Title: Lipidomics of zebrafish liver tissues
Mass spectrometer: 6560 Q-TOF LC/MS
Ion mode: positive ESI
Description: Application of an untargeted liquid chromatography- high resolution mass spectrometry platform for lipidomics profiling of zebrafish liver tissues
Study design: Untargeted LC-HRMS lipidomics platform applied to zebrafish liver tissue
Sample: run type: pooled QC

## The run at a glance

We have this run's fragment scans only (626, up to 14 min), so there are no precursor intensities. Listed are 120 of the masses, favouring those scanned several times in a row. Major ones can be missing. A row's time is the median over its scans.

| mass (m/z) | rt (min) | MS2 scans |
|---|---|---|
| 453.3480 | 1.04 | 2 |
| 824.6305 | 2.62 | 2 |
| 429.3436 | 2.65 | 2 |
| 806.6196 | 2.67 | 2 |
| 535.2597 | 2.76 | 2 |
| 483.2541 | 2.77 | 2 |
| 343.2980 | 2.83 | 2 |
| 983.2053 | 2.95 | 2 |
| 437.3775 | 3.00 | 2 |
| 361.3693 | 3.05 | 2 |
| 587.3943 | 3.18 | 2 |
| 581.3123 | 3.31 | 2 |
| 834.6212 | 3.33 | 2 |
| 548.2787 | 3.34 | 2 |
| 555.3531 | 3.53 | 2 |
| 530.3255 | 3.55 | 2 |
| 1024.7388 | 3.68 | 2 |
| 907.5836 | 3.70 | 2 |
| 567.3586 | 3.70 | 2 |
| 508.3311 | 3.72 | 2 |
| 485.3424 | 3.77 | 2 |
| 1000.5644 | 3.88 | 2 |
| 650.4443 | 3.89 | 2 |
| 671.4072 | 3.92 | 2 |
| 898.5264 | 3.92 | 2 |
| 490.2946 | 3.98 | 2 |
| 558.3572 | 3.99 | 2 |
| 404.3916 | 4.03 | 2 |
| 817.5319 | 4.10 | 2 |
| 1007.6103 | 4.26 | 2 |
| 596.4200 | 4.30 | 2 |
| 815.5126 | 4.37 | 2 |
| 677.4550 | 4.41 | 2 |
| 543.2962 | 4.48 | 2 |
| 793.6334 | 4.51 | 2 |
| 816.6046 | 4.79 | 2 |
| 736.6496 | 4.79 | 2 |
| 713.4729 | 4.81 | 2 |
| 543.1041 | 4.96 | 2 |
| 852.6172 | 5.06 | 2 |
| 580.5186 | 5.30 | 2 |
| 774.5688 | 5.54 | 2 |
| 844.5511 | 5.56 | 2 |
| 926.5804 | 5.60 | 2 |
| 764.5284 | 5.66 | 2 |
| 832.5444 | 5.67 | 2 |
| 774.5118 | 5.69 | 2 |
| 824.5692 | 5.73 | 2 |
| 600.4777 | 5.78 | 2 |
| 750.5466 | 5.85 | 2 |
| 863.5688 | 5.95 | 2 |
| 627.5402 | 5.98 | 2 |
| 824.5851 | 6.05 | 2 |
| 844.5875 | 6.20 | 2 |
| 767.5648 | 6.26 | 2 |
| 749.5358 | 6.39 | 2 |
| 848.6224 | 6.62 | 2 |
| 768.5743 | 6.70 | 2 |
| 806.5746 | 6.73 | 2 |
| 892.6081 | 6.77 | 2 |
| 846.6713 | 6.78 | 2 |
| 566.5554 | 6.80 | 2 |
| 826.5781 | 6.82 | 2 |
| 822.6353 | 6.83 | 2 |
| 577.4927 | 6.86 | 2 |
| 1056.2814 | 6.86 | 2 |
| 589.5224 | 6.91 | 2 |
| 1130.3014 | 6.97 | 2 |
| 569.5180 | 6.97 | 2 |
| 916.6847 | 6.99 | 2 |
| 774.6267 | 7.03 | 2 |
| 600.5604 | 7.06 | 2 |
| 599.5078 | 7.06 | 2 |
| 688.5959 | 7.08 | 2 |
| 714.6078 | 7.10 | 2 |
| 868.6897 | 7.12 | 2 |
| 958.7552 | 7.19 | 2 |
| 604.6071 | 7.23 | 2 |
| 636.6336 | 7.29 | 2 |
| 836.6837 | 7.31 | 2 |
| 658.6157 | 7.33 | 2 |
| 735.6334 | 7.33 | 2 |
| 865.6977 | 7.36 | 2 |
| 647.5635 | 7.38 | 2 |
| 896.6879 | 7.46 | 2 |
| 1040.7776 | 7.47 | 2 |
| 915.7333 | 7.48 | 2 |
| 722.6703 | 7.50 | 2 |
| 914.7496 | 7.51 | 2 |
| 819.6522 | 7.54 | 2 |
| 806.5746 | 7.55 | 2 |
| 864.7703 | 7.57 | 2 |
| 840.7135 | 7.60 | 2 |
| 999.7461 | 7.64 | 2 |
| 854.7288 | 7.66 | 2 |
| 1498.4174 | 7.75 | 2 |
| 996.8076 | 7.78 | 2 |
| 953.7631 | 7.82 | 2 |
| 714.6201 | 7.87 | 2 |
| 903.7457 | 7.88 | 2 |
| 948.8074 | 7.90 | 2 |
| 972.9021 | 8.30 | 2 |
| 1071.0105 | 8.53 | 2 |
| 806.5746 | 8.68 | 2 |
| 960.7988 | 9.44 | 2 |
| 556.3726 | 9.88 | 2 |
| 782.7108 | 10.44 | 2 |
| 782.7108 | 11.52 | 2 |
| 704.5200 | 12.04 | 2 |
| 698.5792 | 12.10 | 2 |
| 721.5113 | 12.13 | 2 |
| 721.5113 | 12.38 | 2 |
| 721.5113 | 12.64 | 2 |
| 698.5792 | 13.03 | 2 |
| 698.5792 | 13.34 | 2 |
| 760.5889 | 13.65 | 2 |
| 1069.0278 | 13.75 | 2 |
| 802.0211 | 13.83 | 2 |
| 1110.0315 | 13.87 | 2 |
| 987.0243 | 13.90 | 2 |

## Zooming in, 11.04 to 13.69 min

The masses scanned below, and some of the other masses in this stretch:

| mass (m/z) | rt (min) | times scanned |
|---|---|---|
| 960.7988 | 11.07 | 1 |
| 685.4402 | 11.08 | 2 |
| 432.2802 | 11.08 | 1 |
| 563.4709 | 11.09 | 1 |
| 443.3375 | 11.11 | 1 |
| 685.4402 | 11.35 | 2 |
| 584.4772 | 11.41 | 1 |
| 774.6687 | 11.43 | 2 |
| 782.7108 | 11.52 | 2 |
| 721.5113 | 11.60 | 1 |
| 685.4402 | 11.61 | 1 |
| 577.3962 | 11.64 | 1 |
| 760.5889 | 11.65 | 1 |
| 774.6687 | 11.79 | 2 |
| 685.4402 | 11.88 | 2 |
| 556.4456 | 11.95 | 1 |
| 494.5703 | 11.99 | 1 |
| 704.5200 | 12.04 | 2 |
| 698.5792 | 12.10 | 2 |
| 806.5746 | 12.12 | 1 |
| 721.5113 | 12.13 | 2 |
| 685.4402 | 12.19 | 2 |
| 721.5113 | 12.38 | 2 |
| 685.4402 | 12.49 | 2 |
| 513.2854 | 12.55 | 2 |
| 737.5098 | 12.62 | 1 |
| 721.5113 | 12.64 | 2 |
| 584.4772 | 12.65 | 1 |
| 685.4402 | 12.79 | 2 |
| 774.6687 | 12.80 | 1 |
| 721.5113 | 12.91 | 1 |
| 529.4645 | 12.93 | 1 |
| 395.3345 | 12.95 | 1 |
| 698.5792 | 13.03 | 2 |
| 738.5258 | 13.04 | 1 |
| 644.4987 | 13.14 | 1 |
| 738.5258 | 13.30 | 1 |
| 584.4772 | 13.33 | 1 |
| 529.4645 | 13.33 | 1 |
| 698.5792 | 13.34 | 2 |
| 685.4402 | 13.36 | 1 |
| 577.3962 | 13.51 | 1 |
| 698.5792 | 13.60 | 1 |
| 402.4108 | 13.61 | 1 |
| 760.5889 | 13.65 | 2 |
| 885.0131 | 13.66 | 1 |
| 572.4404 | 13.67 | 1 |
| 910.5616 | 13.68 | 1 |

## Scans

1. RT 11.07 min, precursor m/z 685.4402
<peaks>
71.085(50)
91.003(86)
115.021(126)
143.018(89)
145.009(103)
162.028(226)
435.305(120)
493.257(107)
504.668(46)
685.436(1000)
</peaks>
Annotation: The ion is C42H63NaO4P+. Another ion of the same compound would help confirm this.

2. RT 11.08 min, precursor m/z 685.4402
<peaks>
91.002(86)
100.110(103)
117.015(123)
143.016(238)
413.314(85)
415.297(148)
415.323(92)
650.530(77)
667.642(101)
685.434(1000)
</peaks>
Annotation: The ion is C42H63NaO4P+. Another ion of the same compound would help confirm this.

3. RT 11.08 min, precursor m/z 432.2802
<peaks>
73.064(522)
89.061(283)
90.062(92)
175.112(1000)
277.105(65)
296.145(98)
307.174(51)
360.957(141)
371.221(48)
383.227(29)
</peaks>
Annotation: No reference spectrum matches. Formula candidates: C25H38NO5+, score 0.21; C22H42NO5S+, score 0.12. Small ions: 89.061 C4H9O2+. Often a marker: 89.061 (polyethylene glycol unit); isomers are possible.

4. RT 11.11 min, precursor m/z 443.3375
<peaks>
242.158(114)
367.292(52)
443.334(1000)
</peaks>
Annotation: Ion formula probably C23H48NaO6+. Another ion of the same compound would help confirm this.

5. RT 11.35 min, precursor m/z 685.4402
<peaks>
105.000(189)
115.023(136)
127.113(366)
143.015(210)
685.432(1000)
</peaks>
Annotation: The ion is C42H63NaO4P+. Another ion of the same compound would help confirm this.

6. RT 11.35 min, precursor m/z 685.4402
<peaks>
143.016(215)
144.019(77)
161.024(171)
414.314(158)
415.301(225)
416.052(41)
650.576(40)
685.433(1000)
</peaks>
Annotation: Ion formula probably C42H63NaO4P+. Another ion of the same compound would help confirm this.

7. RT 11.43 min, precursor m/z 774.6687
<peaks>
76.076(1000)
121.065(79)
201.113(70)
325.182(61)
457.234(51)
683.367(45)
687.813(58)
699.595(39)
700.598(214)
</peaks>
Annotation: Ion formula probably C48H88NO6+.
Peaks: m/z 121.065 C8H9O+ | m/z 201.113 C10H17O4+

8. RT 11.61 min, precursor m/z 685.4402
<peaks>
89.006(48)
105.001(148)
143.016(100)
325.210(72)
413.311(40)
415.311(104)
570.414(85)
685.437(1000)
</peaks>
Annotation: The ion is C42H63NaO4P+. Another ion of the same compound would help confirm this.

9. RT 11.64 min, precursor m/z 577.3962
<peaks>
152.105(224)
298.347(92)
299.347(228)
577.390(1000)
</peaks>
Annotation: Ion formula probably C28H58NaO10+. Another ion of the same compound would help confirm this.

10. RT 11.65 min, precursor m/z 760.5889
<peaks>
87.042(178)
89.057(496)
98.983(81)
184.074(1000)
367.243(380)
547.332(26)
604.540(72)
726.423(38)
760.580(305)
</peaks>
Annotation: PC 34:1, C42H82NO8P, [M+H]+; phosphatidylcholine by its class-specific fragments. Only the total of carbons and double bonds is known.
Peaks: m/z 98.983 H4O4P+ | m/z 184.074 C5H15NO4P+ | m/z 367.243 C28H31+ | m/z 604.540 C35H75NO4P+ (loss of C7H8O4) | m/z 760.580 precursor

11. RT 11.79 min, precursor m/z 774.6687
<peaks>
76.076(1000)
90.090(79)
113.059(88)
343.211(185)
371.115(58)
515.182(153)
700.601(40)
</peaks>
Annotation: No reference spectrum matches. No formula scored well. Small ions: 90.090 C4H12NO+, 76.076 C3H10NO+.

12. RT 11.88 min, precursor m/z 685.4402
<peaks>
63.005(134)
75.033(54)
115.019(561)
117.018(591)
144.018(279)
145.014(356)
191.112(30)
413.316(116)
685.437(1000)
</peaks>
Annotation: The ion is C42H63NaO4P+. Another ion of the same compound would help confirm this.

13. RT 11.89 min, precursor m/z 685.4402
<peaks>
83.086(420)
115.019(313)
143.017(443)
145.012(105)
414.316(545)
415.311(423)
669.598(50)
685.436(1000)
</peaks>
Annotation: Ion formula probably C42H63NaO4P+. Another ion of the same compound would help confirm this.

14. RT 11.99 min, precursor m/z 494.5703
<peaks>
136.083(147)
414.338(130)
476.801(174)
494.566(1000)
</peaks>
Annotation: Ion formula probably C34H72N+.

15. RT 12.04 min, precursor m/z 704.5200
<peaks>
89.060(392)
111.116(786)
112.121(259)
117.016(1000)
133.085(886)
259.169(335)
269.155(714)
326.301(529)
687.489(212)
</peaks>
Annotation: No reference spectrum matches. No formula scored well. Losses from the precursor: NH3 to 687.489. Small ions: 111.116 C8H15+, 89.060 C4H9O2+. Often a marker: 89.060 (polyethylene glycol unit); isomers are possible.

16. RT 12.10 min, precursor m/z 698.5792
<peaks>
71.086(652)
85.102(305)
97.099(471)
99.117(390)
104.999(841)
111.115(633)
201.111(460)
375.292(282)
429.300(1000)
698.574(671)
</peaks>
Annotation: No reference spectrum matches. No formula scored well. Small ions: 99.117 C7H15+, 85.102 C6H13+, 71.086 C5H11+.

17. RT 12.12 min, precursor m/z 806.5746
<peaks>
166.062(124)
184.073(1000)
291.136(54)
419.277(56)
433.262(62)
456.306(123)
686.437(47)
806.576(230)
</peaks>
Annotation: phosphatidylcholine; PC 38:6; C46H80NO8P; [M+H]+.
Peaks: m/z 166.062 C5H13NO3P+ | m/z 184.073 C5H15NO4P+ | m/z 419.277 C25H39O5+ | m/z 456.306 C21H47NO7P+ | m/z 806.576 precursor

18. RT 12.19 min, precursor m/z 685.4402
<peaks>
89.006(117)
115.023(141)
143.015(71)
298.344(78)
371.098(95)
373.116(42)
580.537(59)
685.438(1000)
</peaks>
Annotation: The ion is C42H63NaO4P+. Another ion of the same compound would help confirm this.

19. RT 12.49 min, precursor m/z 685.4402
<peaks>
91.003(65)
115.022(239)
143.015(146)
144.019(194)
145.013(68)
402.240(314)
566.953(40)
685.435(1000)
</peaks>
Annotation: The ion is C42H63NaO4P+. Another ion of the same compound would help confirm this.

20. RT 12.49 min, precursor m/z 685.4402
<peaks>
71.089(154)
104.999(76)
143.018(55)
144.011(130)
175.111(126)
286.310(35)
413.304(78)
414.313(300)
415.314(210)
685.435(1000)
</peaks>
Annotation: Ion formula probably C42H63NaO4P+. Another ion of the same compound would help confirm this.

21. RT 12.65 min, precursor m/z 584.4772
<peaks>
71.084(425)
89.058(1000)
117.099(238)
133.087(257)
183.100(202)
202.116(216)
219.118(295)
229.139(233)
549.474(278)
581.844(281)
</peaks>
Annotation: Ion formula probably C30H66NO9+. This scan alone may not settle the call.

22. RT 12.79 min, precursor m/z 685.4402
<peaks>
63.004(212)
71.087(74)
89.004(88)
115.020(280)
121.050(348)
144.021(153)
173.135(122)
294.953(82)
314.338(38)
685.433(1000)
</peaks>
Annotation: Ion formula probably C42H63NaO4P+. Another ion of the same compound would help confirm this.

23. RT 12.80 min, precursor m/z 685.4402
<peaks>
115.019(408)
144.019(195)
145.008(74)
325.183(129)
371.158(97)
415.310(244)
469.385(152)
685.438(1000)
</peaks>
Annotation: Ion formula probably C42H63NaO4P+. Another ion of the same compound would help confirm this.

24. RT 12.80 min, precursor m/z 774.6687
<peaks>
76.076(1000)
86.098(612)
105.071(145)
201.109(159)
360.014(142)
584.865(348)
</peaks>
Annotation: Ion formula probably C48H88NO6+.

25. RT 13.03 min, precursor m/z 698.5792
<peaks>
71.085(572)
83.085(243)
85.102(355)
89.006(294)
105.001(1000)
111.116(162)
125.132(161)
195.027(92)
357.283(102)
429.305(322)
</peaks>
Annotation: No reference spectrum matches. No formula scored well. Small ions: 125.132 C9H17+, 111.116 C8H15+, 85.102 C6H13+, 83.085 C6H11+, 71.085 C5H11+.

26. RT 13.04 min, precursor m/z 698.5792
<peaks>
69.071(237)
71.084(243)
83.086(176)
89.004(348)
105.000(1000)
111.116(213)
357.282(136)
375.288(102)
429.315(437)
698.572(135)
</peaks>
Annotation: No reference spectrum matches. No formula scored well. Small ions: 111.116 C8H15+, 83.086 C6H11+, 71.084 C5H11+.

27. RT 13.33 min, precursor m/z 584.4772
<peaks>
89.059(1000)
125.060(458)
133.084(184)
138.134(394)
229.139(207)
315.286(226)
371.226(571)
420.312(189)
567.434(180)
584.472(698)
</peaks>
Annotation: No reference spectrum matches. No formula scored well. Small ions: 125.060 C7H9O2+, 89.059 C4H9O2+. Often a marker: 89.059 (polyethylene glycol unit); isomers are possible.

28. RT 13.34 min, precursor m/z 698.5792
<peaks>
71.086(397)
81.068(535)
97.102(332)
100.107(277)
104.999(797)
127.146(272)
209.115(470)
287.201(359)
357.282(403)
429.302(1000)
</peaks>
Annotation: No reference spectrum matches. No formula scored well. Small ions: 97.102 C7H13+, 71.086 C5H11+.

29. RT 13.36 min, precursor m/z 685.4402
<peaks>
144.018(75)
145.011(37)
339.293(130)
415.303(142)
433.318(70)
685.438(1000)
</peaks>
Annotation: The ion is C42H63NaO4P+. Another ion of the same compound would help confirm this.

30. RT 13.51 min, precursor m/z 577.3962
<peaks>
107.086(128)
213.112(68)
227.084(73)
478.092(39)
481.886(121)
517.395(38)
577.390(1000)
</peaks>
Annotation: Ion formula probably C28H58NaO10+. Another ion of the same compound would help confirm this.
Peaks: m/z 107.086 C8H11+ | m/z 213.112 C11H17O4+ | m/z 577.390 precursor

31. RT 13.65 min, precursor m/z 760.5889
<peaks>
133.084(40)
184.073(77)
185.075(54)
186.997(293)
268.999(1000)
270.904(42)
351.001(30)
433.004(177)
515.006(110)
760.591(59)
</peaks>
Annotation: Ion formula probably C42H83NO8P+.

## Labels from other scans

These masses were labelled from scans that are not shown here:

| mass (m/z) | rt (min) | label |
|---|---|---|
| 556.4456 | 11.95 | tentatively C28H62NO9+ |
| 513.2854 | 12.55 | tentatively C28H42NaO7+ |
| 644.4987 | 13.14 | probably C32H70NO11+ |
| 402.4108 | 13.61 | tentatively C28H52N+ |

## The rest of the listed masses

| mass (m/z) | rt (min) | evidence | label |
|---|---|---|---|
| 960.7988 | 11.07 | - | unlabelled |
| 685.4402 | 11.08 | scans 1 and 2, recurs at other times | probably C42H63NaO4P+ (perhaps background, or a peak's tail) |
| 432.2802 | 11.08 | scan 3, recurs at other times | unlabelled (perhaps background, or a peak's tail) |
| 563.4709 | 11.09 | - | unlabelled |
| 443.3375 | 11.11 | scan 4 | tentatively C23H48NaO6+ |
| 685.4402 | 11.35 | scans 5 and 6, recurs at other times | probably C42H63NaO4P+ (perhaps background, or a peak's tail) |
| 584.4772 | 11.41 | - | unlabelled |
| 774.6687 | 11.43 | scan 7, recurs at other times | tentatively C48H88NO6+ (perhaps background, or a peak's tail) |
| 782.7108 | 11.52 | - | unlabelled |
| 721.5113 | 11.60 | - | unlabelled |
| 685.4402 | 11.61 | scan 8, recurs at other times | probably C42H63NaO4P+ (perhaps background, or a peak's tail) |
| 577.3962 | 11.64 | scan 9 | tentatively C28H58NaO10+ |
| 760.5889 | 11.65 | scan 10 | PC 34:1, C42H82NO8P [M+H]+ |
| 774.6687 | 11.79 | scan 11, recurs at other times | unlabelled (perhaps background, or a peak's tail) |
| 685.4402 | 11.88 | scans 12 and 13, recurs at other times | probably C42H63NaO4P+ (perhaps background, or a peak's tail) |
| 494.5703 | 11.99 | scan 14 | tentatively C34H72N+ |
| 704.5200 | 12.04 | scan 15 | unlabelled |
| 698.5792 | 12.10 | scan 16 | unlabelled |
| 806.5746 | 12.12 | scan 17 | PC 38:6, C46H80NO8P [M+H]+ |
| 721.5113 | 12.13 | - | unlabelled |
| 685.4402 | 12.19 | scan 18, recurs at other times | probably C42H63NaO4P+ (perhaps background, or a peak's tail) |
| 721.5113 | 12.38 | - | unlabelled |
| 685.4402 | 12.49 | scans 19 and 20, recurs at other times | probably C42H63NaO4P+ (perhaps background, or a peak's tail) |
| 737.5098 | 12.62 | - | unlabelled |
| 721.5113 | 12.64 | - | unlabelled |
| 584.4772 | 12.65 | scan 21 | tentatively C30H66NO9+ |
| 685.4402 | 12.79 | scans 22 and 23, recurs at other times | tentatively C42H63NaO4P+ (perhaps background, or a peak's tail) |
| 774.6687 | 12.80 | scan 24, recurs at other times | tentatively C48H88NO6+ (perhaps background, or a peak's tail) |
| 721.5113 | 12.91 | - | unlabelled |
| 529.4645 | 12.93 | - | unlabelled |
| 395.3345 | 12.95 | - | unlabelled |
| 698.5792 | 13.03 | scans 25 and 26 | unlabelled |
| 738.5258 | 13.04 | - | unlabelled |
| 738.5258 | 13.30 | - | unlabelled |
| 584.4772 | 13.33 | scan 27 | unlabelled |
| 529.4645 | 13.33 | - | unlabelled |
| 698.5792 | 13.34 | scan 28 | unlabelled |
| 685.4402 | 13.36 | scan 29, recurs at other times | probably C42H63NaO4P+ (perhaps background, or a peak's tail) |
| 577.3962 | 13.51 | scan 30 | tentatively C28H58NaO10+ |
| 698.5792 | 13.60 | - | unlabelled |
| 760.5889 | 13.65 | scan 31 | tentatively C42H83NO8P+ |
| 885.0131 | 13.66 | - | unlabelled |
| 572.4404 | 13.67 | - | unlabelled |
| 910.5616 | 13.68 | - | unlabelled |